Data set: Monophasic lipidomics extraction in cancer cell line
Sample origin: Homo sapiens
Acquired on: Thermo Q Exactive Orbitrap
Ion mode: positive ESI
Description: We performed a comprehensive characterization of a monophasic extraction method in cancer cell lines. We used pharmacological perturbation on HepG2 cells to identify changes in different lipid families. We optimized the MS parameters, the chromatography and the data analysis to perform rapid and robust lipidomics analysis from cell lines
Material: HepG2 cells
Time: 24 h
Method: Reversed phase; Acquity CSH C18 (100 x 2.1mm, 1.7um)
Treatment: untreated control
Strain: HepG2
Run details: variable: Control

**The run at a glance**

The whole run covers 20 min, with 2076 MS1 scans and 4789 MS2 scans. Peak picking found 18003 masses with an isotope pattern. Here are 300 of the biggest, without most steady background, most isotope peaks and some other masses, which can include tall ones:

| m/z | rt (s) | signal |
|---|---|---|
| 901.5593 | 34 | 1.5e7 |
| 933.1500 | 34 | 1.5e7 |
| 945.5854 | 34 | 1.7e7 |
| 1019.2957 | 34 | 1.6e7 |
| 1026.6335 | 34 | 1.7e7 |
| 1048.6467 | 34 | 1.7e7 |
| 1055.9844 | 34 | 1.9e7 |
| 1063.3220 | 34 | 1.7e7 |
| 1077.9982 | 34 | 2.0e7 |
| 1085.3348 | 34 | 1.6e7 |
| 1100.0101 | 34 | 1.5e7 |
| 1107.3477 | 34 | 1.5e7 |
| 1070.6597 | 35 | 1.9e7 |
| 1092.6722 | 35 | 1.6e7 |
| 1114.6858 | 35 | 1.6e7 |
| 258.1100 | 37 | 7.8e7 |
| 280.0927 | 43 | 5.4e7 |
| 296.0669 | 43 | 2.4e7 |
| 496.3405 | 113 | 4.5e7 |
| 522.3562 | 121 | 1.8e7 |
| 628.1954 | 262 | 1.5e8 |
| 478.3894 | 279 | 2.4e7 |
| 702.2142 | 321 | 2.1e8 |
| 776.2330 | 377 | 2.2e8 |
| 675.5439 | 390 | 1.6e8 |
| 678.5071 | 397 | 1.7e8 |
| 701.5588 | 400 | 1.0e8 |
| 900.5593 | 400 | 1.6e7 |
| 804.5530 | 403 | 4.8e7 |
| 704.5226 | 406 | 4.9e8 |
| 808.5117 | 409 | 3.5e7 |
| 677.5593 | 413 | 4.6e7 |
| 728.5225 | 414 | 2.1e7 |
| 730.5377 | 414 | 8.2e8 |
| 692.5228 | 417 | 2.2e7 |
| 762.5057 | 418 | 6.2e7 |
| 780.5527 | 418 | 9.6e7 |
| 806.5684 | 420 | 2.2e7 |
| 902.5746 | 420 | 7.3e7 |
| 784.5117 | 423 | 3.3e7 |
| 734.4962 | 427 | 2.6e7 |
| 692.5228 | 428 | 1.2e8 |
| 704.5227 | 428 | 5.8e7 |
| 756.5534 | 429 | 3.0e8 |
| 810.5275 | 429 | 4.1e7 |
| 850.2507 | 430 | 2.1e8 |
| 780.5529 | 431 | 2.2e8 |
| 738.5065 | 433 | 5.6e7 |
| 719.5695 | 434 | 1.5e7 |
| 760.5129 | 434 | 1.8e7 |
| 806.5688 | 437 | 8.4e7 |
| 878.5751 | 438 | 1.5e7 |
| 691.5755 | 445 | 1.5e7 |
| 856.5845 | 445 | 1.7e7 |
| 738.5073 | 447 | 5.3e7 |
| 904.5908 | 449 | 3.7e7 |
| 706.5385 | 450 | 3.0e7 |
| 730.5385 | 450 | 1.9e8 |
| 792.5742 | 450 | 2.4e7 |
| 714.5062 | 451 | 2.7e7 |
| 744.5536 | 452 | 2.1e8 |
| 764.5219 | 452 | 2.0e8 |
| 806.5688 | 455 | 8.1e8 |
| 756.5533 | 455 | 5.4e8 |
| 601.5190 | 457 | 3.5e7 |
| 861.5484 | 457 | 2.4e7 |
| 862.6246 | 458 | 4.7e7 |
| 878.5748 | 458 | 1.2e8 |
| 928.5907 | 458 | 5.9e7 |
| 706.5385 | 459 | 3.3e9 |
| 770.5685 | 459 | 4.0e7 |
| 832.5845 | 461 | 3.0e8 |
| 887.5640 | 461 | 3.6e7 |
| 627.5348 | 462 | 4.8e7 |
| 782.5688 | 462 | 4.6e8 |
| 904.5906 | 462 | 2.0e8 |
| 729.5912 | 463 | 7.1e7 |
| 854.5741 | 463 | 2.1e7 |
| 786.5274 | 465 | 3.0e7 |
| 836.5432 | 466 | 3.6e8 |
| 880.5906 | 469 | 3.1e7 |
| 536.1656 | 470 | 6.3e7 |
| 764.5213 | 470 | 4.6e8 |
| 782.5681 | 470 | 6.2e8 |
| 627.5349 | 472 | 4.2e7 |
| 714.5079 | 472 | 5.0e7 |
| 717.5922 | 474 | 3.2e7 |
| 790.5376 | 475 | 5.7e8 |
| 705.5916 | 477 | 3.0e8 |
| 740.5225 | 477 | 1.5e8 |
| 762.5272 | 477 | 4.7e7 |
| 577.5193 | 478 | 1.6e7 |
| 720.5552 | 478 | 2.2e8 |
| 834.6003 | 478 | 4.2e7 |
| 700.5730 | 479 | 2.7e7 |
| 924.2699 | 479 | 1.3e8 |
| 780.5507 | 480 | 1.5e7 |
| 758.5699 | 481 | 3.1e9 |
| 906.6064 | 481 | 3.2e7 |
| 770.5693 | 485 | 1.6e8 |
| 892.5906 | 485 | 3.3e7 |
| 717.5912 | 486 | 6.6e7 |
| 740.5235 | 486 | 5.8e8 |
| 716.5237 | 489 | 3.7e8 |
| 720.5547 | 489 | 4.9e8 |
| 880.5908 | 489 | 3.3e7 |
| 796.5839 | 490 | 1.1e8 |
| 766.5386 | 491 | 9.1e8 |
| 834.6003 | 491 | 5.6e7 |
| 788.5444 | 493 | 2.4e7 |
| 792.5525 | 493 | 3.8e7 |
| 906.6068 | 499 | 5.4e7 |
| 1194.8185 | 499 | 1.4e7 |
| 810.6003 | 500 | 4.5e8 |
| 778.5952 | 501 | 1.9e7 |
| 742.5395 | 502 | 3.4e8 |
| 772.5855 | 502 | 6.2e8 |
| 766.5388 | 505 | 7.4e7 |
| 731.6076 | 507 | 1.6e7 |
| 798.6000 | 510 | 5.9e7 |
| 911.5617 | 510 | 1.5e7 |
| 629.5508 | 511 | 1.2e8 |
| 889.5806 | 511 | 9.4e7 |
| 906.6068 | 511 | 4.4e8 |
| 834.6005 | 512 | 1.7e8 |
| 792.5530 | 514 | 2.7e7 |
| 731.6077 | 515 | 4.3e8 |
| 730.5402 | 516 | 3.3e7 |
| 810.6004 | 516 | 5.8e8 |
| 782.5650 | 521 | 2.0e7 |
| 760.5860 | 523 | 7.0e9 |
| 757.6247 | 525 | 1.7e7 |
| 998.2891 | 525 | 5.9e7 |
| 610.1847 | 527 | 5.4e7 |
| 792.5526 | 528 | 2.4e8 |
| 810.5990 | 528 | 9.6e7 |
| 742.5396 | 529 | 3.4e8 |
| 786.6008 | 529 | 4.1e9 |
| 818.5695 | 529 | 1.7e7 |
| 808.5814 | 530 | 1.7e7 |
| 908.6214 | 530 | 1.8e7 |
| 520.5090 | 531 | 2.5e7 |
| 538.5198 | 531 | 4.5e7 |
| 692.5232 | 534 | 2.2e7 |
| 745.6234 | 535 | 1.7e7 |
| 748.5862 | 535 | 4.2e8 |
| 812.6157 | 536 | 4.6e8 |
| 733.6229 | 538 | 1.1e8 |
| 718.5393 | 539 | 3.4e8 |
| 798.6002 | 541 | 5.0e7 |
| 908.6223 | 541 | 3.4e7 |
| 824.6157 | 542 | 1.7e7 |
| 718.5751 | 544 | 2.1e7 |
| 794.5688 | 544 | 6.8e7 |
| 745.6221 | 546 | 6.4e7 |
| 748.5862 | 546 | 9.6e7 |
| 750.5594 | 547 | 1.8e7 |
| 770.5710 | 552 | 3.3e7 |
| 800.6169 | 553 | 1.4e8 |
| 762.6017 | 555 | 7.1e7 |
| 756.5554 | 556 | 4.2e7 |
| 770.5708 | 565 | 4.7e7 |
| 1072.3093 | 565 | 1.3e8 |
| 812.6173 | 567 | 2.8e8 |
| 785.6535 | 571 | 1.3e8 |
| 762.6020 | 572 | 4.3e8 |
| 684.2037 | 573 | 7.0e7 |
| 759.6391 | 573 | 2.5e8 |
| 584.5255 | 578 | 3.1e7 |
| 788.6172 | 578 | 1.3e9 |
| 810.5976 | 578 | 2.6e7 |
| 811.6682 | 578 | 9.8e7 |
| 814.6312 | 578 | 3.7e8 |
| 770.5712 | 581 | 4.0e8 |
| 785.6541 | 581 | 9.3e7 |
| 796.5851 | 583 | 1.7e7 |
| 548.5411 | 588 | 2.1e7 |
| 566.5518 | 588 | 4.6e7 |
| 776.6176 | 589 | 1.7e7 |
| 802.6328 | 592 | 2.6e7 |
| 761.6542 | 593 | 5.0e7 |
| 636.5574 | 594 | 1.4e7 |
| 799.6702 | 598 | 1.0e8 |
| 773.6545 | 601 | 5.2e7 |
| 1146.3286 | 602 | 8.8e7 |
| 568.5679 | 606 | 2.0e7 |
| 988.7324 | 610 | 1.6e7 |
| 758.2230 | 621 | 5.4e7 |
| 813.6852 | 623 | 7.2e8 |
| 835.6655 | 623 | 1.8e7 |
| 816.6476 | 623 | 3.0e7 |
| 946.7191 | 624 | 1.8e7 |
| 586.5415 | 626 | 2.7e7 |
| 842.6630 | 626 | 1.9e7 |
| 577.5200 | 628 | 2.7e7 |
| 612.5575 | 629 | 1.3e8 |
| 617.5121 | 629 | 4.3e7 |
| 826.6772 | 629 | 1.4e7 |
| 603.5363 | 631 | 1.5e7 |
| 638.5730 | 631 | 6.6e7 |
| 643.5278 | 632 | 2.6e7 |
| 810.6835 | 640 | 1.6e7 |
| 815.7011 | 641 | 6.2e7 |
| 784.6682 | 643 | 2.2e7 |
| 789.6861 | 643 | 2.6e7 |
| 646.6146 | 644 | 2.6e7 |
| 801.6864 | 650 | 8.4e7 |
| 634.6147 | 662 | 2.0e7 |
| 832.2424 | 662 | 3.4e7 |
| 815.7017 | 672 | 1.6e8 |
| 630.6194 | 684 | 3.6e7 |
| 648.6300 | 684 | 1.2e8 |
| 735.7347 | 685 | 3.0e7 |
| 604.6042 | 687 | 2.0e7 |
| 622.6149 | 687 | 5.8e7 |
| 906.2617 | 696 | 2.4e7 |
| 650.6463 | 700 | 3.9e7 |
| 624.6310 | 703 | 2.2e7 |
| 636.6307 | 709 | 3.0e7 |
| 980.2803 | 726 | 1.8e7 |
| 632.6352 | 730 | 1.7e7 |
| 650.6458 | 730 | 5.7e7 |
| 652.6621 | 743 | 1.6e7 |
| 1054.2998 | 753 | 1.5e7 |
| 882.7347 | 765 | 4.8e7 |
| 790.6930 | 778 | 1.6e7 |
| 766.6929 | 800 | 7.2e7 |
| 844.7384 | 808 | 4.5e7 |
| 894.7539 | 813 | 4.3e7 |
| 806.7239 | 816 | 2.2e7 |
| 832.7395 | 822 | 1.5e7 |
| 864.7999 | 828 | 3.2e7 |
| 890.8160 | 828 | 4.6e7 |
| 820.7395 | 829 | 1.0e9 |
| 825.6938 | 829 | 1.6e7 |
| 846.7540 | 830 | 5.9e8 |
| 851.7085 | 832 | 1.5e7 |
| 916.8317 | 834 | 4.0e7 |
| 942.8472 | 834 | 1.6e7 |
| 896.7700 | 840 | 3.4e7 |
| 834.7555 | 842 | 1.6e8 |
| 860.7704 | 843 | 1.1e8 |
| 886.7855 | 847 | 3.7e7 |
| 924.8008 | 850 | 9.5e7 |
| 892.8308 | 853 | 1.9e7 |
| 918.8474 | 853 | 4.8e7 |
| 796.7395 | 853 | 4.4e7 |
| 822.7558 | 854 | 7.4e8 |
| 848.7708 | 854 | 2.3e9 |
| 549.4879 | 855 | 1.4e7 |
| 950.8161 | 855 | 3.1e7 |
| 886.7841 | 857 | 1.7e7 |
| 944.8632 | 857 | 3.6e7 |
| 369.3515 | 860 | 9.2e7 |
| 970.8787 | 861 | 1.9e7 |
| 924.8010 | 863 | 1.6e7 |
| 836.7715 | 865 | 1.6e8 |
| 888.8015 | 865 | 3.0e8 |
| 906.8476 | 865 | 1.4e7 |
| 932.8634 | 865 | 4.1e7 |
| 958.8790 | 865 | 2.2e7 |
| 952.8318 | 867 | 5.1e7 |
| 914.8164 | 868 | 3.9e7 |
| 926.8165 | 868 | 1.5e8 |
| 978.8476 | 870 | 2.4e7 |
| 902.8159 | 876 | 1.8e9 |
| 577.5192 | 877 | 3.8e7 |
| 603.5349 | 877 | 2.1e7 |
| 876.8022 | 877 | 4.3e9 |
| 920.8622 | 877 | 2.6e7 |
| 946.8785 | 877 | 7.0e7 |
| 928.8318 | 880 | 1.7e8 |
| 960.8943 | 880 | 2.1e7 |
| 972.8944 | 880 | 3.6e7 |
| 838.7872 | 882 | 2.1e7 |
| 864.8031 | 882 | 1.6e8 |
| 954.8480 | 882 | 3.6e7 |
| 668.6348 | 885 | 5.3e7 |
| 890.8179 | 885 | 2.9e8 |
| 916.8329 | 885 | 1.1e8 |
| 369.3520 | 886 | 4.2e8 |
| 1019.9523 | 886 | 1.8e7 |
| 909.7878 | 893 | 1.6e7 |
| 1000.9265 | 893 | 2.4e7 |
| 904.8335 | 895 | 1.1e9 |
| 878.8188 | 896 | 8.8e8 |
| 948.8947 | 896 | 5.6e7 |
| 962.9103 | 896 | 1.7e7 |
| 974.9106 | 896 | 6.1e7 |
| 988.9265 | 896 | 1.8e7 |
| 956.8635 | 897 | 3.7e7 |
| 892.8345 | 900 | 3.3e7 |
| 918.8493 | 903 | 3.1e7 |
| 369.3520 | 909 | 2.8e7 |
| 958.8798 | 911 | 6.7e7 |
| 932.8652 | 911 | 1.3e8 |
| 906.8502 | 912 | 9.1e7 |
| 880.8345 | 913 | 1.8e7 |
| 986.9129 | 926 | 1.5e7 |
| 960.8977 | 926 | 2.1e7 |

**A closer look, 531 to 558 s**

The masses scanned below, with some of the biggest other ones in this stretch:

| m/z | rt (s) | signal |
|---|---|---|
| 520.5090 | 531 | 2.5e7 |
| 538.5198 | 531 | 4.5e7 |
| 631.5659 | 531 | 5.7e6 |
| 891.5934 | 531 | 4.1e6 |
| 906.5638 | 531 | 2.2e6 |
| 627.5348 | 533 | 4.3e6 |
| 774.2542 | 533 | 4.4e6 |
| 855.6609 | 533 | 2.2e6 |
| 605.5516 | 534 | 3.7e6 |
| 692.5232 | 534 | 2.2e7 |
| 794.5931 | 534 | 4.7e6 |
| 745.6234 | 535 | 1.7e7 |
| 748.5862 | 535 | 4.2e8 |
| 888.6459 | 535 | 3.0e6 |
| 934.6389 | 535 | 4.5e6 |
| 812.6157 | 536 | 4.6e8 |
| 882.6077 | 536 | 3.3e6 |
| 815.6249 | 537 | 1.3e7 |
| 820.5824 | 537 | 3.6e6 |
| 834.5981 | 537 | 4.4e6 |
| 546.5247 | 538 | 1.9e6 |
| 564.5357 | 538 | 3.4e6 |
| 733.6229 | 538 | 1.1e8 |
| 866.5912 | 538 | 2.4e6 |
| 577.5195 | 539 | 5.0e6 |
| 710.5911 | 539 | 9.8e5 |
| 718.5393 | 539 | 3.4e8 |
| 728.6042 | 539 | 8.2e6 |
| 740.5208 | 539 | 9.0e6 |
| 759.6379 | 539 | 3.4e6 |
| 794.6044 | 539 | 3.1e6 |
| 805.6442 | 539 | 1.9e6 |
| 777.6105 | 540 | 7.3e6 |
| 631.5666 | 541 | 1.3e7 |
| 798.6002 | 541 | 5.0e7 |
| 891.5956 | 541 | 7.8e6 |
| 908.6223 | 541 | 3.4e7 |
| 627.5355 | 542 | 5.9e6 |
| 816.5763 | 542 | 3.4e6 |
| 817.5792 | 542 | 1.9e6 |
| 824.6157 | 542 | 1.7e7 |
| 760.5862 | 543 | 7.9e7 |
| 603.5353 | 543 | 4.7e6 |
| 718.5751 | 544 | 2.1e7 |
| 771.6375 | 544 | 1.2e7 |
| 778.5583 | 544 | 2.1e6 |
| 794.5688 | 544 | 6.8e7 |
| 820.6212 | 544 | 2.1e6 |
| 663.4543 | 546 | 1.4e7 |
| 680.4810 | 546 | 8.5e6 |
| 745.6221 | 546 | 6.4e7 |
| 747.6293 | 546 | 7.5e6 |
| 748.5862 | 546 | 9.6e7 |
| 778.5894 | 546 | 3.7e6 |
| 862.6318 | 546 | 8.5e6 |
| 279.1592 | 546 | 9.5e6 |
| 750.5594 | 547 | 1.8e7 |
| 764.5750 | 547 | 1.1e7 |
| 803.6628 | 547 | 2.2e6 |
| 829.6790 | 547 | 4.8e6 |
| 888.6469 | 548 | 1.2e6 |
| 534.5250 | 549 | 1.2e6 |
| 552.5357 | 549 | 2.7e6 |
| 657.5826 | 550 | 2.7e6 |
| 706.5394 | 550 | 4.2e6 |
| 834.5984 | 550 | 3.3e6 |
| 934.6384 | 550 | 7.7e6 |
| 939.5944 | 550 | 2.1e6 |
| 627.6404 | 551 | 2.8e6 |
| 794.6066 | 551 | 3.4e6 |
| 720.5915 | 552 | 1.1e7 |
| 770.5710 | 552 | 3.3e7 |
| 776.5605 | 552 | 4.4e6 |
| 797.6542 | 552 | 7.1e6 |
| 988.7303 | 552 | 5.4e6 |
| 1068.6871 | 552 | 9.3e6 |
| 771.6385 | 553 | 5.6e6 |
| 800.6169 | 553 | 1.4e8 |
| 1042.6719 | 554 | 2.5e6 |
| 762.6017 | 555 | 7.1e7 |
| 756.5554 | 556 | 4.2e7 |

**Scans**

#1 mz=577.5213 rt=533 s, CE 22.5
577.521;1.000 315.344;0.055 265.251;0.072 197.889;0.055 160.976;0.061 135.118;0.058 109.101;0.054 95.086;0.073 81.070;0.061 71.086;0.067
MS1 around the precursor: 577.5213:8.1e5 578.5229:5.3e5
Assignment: Best ion formula, uncertain: C37H69O4+. Estimated probability 0.78.
Peak formulas, by exact mass: 71.086 C5H11+ | 81.070 C6H9+ | 95.086 C7H11+ | 109.101 C8H13+ | 135.118 C10H15+ | 265.251 C18H33O+ | 577.521 C37H69O4+ precursor

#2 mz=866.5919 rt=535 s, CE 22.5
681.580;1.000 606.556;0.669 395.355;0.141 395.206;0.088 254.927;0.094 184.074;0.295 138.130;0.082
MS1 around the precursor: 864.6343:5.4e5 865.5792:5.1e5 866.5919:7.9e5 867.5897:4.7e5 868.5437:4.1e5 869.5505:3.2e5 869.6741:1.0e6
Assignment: phosphatidylserine; PS 42:5; C48H84NO10P; [M+H]+.
Peak formulas, by exact mass: 395.206 C21H31O7+ | 395.355 C28H45N+• | 606.556 C35H77NO4P+

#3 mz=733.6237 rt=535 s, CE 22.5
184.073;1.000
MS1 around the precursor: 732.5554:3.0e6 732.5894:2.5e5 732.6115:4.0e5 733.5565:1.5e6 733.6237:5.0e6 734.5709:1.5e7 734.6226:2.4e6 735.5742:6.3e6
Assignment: Likely formula C41H85N2O6P ([M+H]+, ion C41H86N2O6P+). Estimated probability 1.00. Likely class: Sphingolipids.
Peak formulas, by exact mass: 184.073 C5H15NO4P+

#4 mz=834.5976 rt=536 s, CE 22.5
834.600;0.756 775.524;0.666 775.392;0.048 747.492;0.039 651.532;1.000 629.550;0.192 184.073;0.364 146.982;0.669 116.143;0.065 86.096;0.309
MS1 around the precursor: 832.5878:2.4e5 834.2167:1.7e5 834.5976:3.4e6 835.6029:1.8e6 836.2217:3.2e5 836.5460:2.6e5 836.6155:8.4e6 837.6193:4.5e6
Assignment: Best ion formula, uncertain: C46H86NNaO8P+. Estimated probability 0.59. Likely class: Glycerophospholipids.
Peak formulas, by exact mass: 86.096 C5H12N+ | 116.143 C7H18N+ | 146.982 C2H5NaO4P+ | 775.524 C43H77NaO8P+ (C3H9N lost) | 834.600 C46H86NNaO8P+ precursor

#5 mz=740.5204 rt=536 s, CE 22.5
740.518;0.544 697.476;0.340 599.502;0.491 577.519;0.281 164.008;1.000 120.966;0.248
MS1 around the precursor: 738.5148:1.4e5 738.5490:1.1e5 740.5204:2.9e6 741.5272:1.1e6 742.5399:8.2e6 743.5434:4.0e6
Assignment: Likely formula C39H76NO8P ([M+Na]+, ion C39H76NNaO8P+). Estimated probability 0.92. Likely class: Glycerophospholipids.
Peak formulas, by exact mass: 164.008 C2H8NNaO4P+ | 599.502 C37H68NaO4+ | 697.476 C37H71NaO8P+ (C2H5N lost) | 740.518 C39H76NNaO8P+ precursor

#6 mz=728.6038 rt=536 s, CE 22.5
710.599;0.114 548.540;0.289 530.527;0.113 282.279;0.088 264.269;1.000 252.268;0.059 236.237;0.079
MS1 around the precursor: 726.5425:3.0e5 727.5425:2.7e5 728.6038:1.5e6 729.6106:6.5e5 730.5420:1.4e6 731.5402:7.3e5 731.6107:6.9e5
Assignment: Lipid: HexCer 18:1;O2/18:0 (C42H81NO8, [M+H]+).
Peak formulas, by exact mass: 236.237 C16H30N+ | 252.268 C17H34N+ | 264.269 C18H34N+ | 282.279 C18H36NO+ | 530.527 C36H68NO+ | 548.540 C36H70NO2+

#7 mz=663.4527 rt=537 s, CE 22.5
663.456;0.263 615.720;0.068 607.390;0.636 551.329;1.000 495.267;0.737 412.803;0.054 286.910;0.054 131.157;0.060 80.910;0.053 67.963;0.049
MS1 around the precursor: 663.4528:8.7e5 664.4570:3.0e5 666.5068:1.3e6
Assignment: [M+H]+ of C42H63O4P, probably Tris(2,4-di-tert-butylphenyl)phosphate, CC(C)(C)c1ccc(OP(=O)(Oc2ccc(C(C)(C)C)cc2C(C)(C)C)Oc2ccc(C(C)(C)C)cc2C(C)(C)C)c(C(C)(C)C)c1. Estimated probability 0.76. Likely class: Organic phosphoric acids and derivatives.
Peak formulas, by exact mass: 495.267 C30H40O4P+ | 551.329 C34H48O4P+ | 607.390 C38H56O4P+ (C4H8 lost) | 663.456 C42H64O4P+ precursor
Chance of each structure for C42H63O4P [M+H]+: Tris(2,4-di-tert-butylphenyl)phosphate, CC(C)(C)c1ccc(OP(=O)(Oc2ccc(C(C)(C)C)cc2C(C)(C)C)Oc2ccc(C(C)(C)C)cc2C(C)(C)C)c(C(C)(C)C)c1 0.76 | not listed 0.24

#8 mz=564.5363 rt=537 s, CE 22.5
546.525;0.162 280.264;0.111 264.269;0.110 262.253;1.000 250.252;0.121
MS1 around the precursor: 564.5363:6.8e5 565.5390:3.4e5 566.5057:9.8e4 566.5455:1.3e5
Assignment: Tentatively the lipid Cer 36:2;O2 (C36H69NO3, [M+H]+). Estimated probability 0.65.
Peak formulas, by exact mass: 250.252 C17H32N+ | 262.253 C18H32N+ | 264.269 C18H34N+ | 280.264 C18H34NO+ | 546.525 C36H68NO2+ (H2O lost)

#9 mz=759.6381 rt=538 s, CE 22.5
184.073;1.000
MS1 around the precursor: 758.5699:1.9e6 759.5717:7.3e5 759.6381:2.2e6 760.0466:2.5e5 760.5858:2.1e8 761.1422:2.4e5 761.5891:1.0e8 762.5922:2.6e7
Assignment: [M+H]+ of SM 38:1;O2, C43H87N2O6P. Estimated probability 1.00.
Peak formulas, by exact mass: 184.073 C5H15NO4P+

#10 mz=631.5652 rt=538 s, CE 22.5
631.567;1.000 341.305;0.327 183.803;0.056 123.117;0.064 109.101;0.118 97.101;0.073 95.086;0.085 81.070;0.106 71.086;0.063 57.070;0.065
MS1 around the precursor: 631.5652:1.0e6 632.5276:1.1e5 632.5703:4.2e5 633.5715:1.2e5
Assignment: Likely formula C41H76O5 ([M+H-H2O]+, ion C41H75O4+). Estimated probability 0.88. Likely class: Glycerolipids. A better scan would help confirm this.
Peak formulas, by exact mass: 57.070 C4H9+ | 71.086 C5H11+ | 81.070 C6H9+ | 95.086 C7H11+ | 97.101 C7H13+ | 109.101 C8H13+ | 123.117 C9H15+ | 341.305 C21H41O3+ | 631.567 C41H75O4+ precursor

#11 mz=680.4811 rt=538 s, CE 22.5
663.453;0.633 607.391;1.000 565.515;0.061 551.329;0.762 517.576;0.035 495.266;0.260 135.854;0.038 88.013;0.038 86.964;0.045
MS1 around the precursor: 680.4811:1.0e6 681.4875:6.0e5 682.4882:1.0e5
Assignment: Appears at about the same time as scan 7, and the two masses fit one molecule, C42H63O4P, as [M+H]+ there and [M+NH4]+ here. [M+NH4]+ of C42H63O4P, probably Tris(2,4-di-tert-butylphenyl)phosphate, CC(C)(C)c1ccc(OP(=O)(Oc2ccc(C(C)(C)C)cc2C(C)(C)C)Oc2ccc(C(C)(C)C)cc2C(C)(C)C)c(C(C)(C)C)c1. Estimated probability 0.71. Likely class: Organic phosphoric acids and derivatives.
Peak formulas, by exact mass: 495.266 C30H40O4P+ | 551.329 C34H48O4P+ | 607.391 C38H56O4P+ (C4H11N lost) | 663.453 C42H64O4P+ (NH3 lost)
Chance of each structure for C42H63O4P [M+NH4]+: Tris(2,4-di-tert-butylphenyl)phosphate, CC(C)(C)c1ccc(OP(=O)(Oc2ccc(C(C)(C)C)cc2C(C)(C)C)Oc2ccc(C(C)(C)C)cc2C(C)(C)C)c(C(C)(C)C)c1 0.71 | tris(3,5-ditert-butylphenyl) phosphate, CC(C)(C)c1cc(OP(=O)(Oc2cc(C(C)(C)C)cc(C(C)(C)C)c2)Oc2cc(C(C)(C)C)cc(C(C)(C)C)c2)cc(C(C)(C)C)c1 0.04 | not listed 0.25

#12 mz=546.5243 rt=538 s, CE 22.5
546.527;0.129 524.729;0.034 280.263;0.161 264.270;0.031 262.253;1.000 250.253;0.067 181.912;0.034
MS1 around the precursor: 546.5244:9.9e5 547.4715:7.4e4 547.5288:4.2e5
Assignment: Elutes with scan 8, and together they fit one molecule, C36H69NO3, as [M+H]+ there and [M+H-H2O]+ here. That would make the ion C36H68NO2+.
Peak formulas, by exact mass: 250.253 C17H32N+ | 262.253 C18H32N+ | 280.263 C18H34NO+ | 546.527 C36H68NO2+ precursor

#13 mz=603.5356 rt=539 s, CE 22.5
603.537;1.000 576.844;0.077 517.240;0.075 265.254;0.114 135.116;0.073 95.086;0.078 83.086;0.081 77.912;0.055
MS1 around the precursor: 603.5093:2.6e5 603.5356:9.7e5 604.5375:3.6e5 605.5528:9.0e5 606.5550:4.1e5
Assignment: Best ion formula, uncertain: C39H71O4+.
Peak formulas, by exact mass: 83.086 C6H11+ | 95.086 C7H11+ | 135.116 C10H15+ | 265.254 C18H33O+ | 603.537 C39H71O4+ precursor

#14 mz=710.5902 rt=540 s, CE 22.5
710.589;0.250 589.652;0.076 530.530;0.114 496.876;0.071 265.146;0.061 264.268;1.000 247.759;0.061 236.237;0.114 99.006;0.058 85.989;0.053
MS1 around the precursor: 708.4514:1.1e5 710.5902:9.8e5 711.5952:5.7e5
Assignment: Comes out with scan 6, and together they fit one molecule, C42H81NO8, as [M+H]+ there and [M+H-H2O]+ here. That would make the ion C42H80NO7+.
Peak formulas, by exact mass: 236.237 C16H30N+ | 264.268 C18H34N+ | 530.530 C36H68NO+ | 710.589 C42H80NO7+ precursor

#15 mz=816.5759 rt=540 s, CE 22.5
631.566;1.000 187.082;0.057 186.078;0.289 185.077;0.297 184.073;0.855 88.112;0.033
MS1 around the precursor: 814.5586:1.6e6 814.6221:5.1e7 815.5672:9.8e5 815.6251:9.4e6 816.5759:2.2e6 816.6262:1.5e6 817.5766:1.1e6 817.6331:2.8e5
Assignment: PS 38:2, C44H82NO10P, [M+H]+; phosphatidylserine by its class-specific fragments.
Peak formulas, by exact mass: 631.566 C41H75O4+

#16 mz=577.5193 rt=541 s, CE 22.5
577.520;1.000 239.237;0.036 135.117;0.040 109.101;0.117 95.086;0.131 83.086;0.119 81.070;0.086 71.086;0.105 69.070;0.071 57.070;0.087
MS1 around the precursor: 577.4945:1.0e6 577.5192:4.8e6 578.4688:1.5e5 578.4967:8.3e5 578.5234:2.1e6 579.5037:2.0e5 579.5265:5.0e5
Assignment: Ion formula C37H69O4+; adduct and structure open. Estimated probability 1.00. Likely class: Glycerolipids.
Peak formulas, by exact mass: 57.070 C4H9+ | 69.070 C5H9+ | 71.086 C5H11+ | 81.070 C6H9+ | 83.086 C6H11+ | 95.086 C7H11+ | 109.101 C8H13+ | 135.117 C10H15+ | 239.237 C16H31O+ | 577.520 C37H69O4+ precursor

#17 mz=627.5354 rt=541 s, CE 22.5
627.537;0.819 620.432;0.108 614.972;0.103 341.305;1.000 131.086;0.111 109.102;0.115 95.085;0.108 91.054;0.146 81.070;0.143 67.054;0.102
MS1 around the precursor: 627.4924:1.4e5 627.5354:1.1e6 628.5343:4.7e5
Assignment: Best ion formula, uncertain: C41H71O4+.
Peak formulas, by exact mass: 67.054 C5H7+ | 81.070 C6H9+ | 91.054 C7H7+ | 95.085 C7H11+ | 109.102 C8H13+ | 131.086 C10H11+ | 341.305 C21H41O3+ | 627.537 C41H71O4+ precursor

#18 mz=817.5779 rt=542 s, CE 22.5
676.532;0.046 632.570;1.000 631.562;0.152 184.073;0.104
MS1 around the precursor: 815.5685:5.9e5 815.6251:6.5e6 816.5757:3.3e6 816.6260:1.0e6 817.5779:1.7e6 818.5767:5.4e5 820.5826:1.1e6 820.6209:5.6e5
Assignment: Best ion formula, uncertain: C46H83NaO8P+. This ion alone may not settle the call. Estimated probability 0.74.

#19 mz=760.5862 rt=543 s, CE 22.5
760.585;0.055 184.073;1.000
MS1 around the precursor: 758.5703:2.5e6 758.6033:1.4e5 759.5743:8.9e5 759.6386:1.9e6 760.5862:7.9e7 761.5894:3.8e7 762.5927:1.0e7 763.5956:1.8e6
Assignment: Likely formula C42H82NO8P ([M+H]+, ion C42H83NO8P+). Estimated probability 0.91. Likely class: Glycerophospholipids.
Peak formulas, by exact mass: 184.073 C5H15NO4P+ | 760.585 C42H83NO8P+ precursor

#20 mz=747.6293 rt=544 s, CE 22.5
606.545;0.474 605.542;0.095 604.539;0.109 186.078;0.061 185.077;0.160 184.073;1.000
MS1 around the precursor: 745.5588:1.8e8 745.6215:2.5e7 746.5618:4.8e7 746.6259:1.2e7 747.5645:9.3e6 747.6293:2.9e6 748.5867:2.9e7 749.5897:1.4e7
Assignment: Tentatively the lipid SM 37:1;O2 (C42H85N2O6P, [M+H]+). What was isolated is the M+2 isotope of that ion. Estimated probability 0.67. The spectrum may be mixed.

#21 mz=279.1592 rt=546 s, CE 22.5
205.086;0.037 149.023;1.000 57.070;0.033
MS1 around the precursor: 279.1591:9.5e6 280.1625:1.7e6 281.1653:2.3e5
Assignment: Likely formula C16H22O4 ([M+H]+, ion C16H23O4+). Estimated probability 0.77. Likely class: Benzene and substituted derivatives.
Peak formulas, by exact mass: 149.023 C8H5O3+
Chance of each structure for C16H22O4 [M+H]+: Dibutyl phthalate, CCCCOC(=O)c1ccccc1C(=O)OCCCC 0.43 | Diisobutyl phthalate, CC(C)COC(=O)c1ccccc1C(=O)OCC(C)C 0.09 | Butyl isobutyl phthalate, CCCCOC(=O)c1ccccc1C(=O)OCC(C)C 0.07 | Octyl hydrogen phthalate, CCCCCCCCOC(=O)c1ccccc1C(=O)O 0.06 | not listed 0.35

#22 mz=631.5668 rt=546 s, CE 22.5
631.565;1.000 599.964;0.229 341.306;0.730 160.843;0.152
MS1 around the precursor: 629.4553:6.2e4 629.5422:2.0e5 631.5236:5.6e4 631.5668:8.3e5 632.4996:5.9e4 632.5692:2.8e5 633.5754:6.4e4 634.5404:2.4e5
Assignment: Best ion formula, uncertain: C41H75O4+. Estimated probability 0.53.
Peak formulas, by exact mass: 341.306 C21H41O3+ | 631.565 C41H75O4+ precursor

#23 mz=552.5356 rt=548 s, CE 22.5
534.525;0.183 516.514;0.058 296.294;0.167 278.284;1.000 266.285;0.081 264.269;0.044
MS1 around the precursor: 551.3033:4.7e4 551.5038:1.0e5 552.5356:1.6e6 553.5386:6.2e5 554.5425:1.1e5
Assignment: Likely formula C35H69NO3 ([M+H]+, ion C35H70NO3+). Estimated probability 0.97. Likely class: Sphingolipids.
Peak formulas, by exact mass: 264.269 C18H34N+ | 266.285 C18H36N+ | 278.284 C19H36N+ | 296.294 C19H38NO+ | 516.514 C35H66NO+ (2 H2O lost) | 534.525 C35H68NO2+ (H2O lost)

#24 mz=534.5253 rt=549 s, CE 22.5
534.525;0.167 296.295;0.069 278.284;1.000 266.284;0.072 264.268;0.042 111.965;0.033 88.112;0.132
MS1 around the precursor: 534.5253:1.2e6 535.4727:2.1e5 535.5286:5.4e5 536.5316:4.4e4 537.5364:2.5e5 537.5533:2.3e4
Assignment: Appears at about the same time as scan 23, and together they fit one molecule, C35H69NO3, as [M+H]+ there and [M+H-H2O]+ here. [M+H-H2O]+ of Cer 35:1;O2, C35H69NO3. Estimated probability 0.99.
Peak formulas, by exact mass: 88.112 C5H14N+ | 264.268 C18H34N+ | 266.284 C18H36N+ | 278.284 C19H36N+ | 296.295 C19H38NO+ | 534.525 C35H68NO2+ precursor

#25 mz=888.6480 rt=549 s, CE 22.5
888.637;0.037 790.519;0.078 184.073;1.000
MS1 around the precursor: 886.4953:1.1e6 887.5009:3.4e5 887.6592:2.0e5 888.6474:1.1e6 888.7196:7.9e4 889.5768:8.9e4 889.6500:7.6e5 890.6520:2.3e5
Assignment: Level 3: PC 44:7 | C52H90NO8P | [M+H]+.
Peak formulas, by exact mass: 184.073 C5H15NO4P+

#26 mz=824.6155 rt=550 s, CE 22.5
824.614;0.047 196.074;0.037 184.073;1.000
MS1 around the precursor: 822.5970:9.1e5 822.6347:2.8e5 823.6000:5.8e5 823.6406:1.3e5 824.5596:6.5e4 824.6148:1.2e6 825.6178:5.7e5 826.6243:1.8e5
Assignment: Best ion formula, uncertain: C47H87NO8P+. Estimated probability 0.81. Likely class: Glycerophospholipids.
Peak formulas, by exact mass: 184.073 C5H15NO4P+ | 824.614 C47H87NO8P+ precursor

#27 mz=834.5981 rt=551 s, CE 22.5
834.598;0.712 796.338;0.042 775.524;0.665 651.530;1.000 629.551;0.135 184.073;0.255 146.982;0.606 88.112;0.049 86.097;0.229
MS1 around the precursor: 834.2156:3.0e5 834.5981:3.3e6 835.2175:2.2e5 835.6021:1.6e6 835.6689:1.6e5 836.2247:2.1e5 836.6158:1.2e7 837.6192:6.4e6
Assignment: Best ion formula, uncertain: C46H86NNaO8P+. Estimated probability 0.59. Likely class: Glycerophospholipids.
Peak formulas, by exact mass: 86.097 C5H12N+ | 88.112 C5H14N+ | 146.982 C2H5NaO4P+ | 775.524 C43H77NaO8P+ (C3H9N lost) | 834.598 C46H86NNaO8P+ precursor

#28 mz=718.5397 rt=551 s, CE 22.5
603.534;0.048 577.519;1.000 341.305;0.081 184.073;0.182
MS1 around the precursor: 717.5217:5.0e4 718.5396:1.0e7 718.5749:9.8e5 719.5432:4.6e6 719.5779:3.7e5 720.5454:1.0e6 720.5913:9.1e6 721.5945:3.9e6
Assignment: This mass peaks at the same time as that of scan 5, and the two masses fit one molecule, C39H76NO8P, as [M+Na]+ there and [M+H]+ here. That would make the ion C39H77NO8P+.
Peak formulas, by exact mass: 184.073 C5H15NO4P+ | 341.305 C21H41O3+ | 577.519 C37H69O4+

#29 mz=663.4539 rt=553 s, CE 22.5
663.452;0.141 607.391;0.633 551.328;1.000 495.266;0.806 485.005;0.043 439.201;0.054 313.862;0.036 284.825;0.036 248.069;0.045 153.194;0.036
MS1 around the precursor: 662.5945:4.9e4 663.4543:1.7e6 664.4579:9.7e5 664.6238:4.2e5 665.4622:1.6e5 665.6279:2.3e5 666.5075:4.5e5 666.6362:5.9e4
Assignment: [M+H]+ of C42H63O4P, probably Tris(2,4-di-tert-butylphenyl)phosphate, CC(C)(C)c1ccc(OP(=O)(Oc2ccc(C(C)(C)C)cc2C(C)(C)C)Oc2ccc(C(C)(C)C)cc2C(C)(C)C)c(C(C)(C)C)c1. Estimated probability 0.79. Likely class: Organic phosphoric acids and derivatives.
Peak formulas, by exact mass: 439.201 C26H32O4P+ | 495.266 C30H40O4P+ | 551.328 C34H48O4P+ | 607.391 C38H56O4P+ (C4H8 lost) | 663.452 C42H64O4P+ precursor
Chance of each structure for C42H63O4P [M+H]+: Tris(2,4-di-tert-butylphenyl)phosphate, CC(C)(C)c1ccc(OP(=O)(Oc2ccc(C(C)(C)C)cc2C(C)(C)C)Oc2ccc(C(C)(C)C)cc2C(C)(C)C)c(C(C)(C)C)c1 0.79 | tris(3,5-ditert-butylphenyl) phosphate, CC(C)(C)c1cc(OP(=O)(Oc2cc(C(C)(C)C)cc(C(C)(C)C)c2)Oc2cc(C(C)(C)C)cc(C(C)(C)C)c2)cc(C(C)(C)C)c1 0.04 | not listed 0.17

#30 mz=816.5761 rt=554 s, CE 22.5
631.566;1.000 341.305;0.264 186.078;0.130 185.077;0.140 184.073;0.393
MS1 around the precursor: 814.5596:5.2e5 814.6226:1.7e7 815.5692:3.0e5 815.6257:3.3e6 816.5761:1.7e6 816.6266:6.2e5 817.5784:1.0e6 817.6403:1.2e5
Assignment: [M+H]+ of PS 38:2, C44H82NO10P (rule-based lipid annotation). Sum composition; the individual chains are not resolved.
Peak formulas, by exact mass: 341.305 C21H41O3+ | 631.566 C41H75O4+

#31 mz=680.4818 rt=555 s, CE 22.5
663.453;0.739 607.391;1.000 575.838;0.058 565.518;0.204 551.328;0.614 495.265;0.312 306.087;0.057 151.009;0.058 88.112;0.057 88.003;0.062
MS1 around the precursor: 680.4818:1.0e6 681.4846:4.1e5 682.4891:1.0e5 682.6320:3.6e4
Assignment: This mass peaks at the same time as that of scan 7, and together they fit one molecule, C42H63O4P, as [M+H]+ there and [M+NH4]+ here. That would make the ion C42H67NO4P+.
Peak formulas, by exact mass: 306.087 C15H17NO4P+ | 495.265 C30H40O4P+ | 551.328 C34H48O4P+ | 565.518 C39H67NO+• | 607.391 C38H56O4P+ (C4H11N lost) | 663.453 C42H64O4P+ (NH3 lost)

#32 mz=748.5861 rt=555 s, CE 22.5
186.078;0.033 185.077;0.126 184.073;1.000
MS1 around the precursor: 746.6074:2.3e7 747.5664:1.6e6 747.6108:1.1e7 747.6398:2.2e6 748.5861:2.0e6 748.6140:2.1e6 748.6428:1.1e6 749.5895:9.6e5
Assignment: Likely formula C41H82NO8P ([M+H]+, ion C41H83NO8P+). Estimated probability 0.97. Likely class: Glycerophospholipids.
Peak formulas, by exact mass: 184.073 C5H15NO4P+

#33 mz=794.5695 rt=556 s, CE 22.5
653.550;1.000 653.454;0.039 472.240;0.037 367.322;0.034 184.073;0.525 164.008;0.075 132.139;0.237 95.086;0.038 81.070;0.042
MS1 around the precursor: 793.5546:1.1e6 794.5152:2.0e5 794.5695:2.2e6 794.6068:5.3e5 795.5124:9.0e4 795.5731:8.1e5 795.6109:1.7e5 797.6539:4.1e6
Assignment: Ion formula C45H81NO8P+; adduct and structure open. Estimated probability 0.98. Likely class: Glycerophospholipids.
Peak formulas, by exact mass: 81.070 C6H9+ | 132.139 C7H18NO+ | 184.073 C5H15NO4P+ | 653.550 C43H73O4+

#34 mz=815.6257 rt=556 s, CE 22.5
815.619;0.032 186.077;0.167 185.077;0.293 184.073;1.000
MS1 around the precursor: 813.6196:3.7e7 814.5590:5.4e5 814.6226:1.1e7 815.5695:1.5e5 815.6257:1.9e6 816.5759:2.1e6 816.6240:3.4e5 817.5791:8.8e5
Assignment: Best ion formula, uncertain: C43H89N2NaO8P+. This ion alone may not settle the call. Estimated probability 0.76.

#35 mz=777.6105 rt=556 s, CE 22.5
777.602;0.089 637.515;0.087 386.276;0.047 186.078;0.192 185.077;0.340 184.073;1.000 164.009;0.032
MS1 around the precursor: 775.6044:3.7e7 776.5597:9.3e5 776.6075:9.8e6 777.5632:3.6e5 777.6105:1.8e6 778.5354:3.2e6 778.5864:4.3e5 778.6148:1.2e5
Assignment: Tentatively the lipid PC 34:1 (C42H82NO8P, [M+NH4]+). This ion alone may not settle the call. Estimated probability 0.51.
Peak formulas, by exact mass: 184.073 C5H15NO4P+ | 637.515 C35H74O7P+

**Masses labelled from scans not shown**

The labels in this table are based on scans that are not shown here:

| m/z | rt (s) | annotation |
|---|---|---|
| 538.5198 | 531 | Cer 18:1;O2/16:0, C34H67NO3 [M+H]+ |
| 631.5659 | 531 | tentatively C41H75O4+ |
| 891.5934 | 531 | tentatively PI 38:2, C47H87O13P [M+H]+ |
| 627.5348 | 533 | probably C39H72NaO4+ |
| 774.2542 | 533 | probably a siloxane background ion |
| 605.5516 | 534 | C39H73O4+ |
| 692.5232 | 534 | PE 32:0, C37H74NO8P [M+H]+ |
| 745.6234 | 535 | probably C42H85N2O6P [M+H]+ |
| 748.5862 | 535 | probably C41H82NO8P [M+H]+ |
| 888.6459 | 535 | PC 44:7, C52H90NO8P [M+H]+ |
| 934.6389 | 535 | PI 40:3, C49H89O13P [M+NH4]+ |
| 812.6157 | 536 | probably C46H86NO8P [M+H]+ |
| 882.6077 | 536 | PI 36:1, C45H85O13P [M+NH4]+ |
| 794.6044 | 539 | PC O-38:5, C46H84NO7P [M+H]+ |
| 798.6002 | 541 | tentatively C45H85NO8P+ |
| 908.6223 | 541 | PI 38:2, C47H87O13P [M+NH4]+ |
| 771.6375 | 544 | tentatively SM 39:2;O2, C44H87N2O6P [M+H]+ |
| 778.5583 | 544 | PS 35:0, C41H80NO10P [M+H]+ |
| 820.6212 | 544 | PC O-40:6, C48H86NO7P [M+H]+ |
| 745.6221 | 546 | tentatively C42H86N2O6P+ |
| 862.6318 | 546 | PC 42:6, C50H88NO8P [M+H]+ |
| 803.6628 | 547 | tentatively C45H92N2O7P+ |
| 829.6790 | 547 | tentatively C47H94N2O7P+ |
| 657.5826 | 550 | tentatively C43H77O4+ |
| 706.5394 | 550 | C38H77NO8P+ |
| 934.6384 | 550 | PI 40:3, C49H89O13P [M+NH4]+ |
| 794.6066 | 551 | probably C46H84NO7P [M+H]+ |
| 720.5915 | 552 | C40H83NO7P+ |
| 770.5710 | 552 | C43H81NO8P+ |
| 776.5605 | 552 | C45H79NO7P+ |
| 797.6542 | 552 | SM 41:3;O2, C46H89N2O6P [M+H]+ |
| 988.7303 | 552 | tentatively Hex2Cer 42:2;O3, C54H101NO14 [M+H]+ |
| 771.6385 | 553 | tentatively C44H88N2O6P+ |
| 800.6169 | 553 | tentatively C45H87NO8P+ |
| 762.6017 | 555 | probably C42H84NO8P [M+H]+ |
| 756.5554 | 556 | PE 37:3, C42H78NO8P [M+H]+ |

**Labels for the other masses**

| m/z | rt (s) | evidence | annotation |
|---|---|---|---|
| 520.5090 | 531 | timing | probably [M+H-H2O]+ of the molecule that gives 538.5198 (Cer 18:1;O2/16:0) |
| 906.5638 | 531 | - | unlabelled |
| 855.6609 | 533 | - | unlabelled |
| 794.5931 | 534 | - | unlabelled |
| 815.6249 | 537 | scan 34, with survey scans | probably an isotope peak of 812.6157, and not the ion that its scan alone suggests |
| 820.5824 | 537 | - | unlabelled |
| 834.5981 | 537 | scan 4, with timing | probably [M+Na]+ of the molecule that gives 812.6157 (C46H86NO8P) |
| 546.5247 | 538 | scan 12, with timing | probably [M+H-H2O]+ of the molecule that gives 564.5357 (tentatively Cer 36:2;O2) |
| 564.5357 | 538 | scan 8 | tentatively Cer 36:2;O2, C36H69NO3 [M+H]+ |
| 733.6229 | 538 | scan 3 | probably C41H85N2O6P [M+H]+ |
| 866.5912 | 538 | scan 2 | PS 42:5, C48H84NO10P [M+H]+ |
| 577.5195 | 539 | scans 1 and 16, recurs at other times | tentatively C37H69O4+ (perhaps background, or a peak's tail) |
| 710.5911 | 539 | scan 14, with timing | probably [M+H-H2O]+ of the molecule that gives 728.6042 (HexCer 18:1;O2/18:0) |
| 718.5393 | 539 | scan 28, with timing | probably [M+H]+ of the molecule that gives 740.5208 (C39H76NO8P) |
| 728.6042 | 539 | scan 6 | HexCer 18:1;O2/18:0, C42H81NO8 [M+H]+ |
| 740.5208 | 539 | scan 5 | probably C39H76NO8P [M+Na]+ |
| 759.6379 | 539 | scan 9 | SM 38:1;O2, C43H87N2O6P [M+H]+ |
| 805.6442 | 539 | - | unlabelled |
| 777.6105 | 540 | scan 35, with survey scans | probably an isotope peak of 774.6012, and not the ion that its scan alone suggests |
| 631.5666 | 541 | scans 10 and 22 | probably C41H76O5 [M+H-H2O]+ |
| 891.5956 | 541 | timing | probably [M+H]+ of the molecule that gives 908.6223 (PI 38:2) |
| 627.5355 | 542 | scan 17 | tentatively C41H71O4+ |
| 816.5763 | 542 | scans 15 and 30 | PS 38:2, C44H82NO10P [M+H]+ |
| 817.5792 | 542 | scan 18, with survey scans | probably an isotope peak of 816.5763, and not the ion that its scan alone suggests |
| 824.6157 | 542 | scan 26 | tentatively C47H87NO8P+ |
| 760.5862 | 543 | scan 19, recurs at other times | probably C42H82NO8P [M+H]+ (perhaps background, or a peak's tail) |
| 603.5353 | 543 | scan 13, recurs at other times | tentatively C39H71O4+ (perhaps background, or a peak's tail) |
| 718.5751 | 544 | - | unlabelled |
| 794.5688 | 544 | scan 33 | C45H81NO8P+ |
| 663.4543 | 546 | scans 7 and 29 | likely Tris(2,4-di-tert-butylphenyl)phosphate, C42H63O4P [M+H]+, usually a lab contaminant |
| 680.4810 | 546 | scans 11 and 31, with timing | probably [M+NH4]+ of the molecule that gives 663.4543 (likely Tris(2,4-di-tert-butylphenyl)phosphate), usually a lab contaminant |
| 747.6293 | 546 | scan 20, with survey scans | probably an isotope peak of 745.6221 |
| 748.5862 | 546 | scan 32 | probably C41H82NO8P [M+H]+ |
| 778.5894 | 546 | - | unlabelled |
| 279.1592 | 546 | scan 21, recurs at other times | probably C16H22O4 [M+H]+ (perhaps background, or a peak's tail) |
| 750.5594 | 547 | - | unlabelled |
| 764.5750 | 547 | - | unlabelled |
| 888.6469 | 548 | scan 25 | PC 44:7, C52H90NO8P [M+H]+ |
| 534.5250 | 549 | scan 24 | Cer 35:1;O2, C35H69NO3 [M+H-H2O]+ |
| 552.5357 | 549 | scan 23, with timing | probably [M+H]+ of the molecule that gives 534.5250 (Cer 35:1;O2) |
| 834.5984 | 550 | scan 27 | tentatively C46H86NNaO8P+ |
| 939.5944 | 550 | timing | probably [M+Na]+ of the molecule that gives 934.6384 (PI 40:3) |
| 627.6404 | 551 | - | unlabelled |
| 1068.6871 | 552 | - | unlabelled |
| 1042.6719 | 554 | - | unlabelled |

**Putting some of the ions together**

- At 531 s, 2 masses probably come from one molecule, Cer 18:1;O2/16:0 (C34H67NO3): 538.5198 [M+H]+ and 520.5090 [M+H-H2O]+.
- At 536 s, 2 masses probably come from one molecule, C46H86NO8P: 812.6157 [M+H]+ and 834.5981 [M+Na]+.
- At 538 s, 2 masses probably come from one molecule, tentatively Cer 36:2;O2 (C36H69NO3): 564.5357 [M+H]+ and 546.5247 [M+H-H2O]+.
- At 539 s, 2 masses probably come from one molecule, HexCer 18:1;O2/18:0 (C42H81NO8): 728.6042 [M+H]+ and 710.5911 [M+H-H2O]+.
- At 539 s, 2 masses probably come from one molecule, C39H76NO8P: 740.5208 [M+Na]+ and 718.5393 [M+H]+.
- At 541 s, 2 masses probably come from one molecule, PI 38:2 (C47H87O13P): 908.6223 [M+NH4]+ and 891.5956 [M+H]+.
- At 546 s, 2 masses probably come from one molecule, likely Tris(2,4-di-tert-butylphenyl)phosphate (C42H63O4P), usually a lab contaminant: 663.4543 [M+H]+ and 680.4810 [M+NH4]+.
- At 549 s, 2 masses probably come from one molecule, Cer 35:1;O2 (C35H69NO3): 534.5250 [M+H-H2O]+ and 552.5357 [M+H]+.
- At 550 s, 2 masses probably come from one molecule, PI 40:3 (C49H89O13P): 934.6384 [M+NH4]+ and 939.5944 [M+Na]+.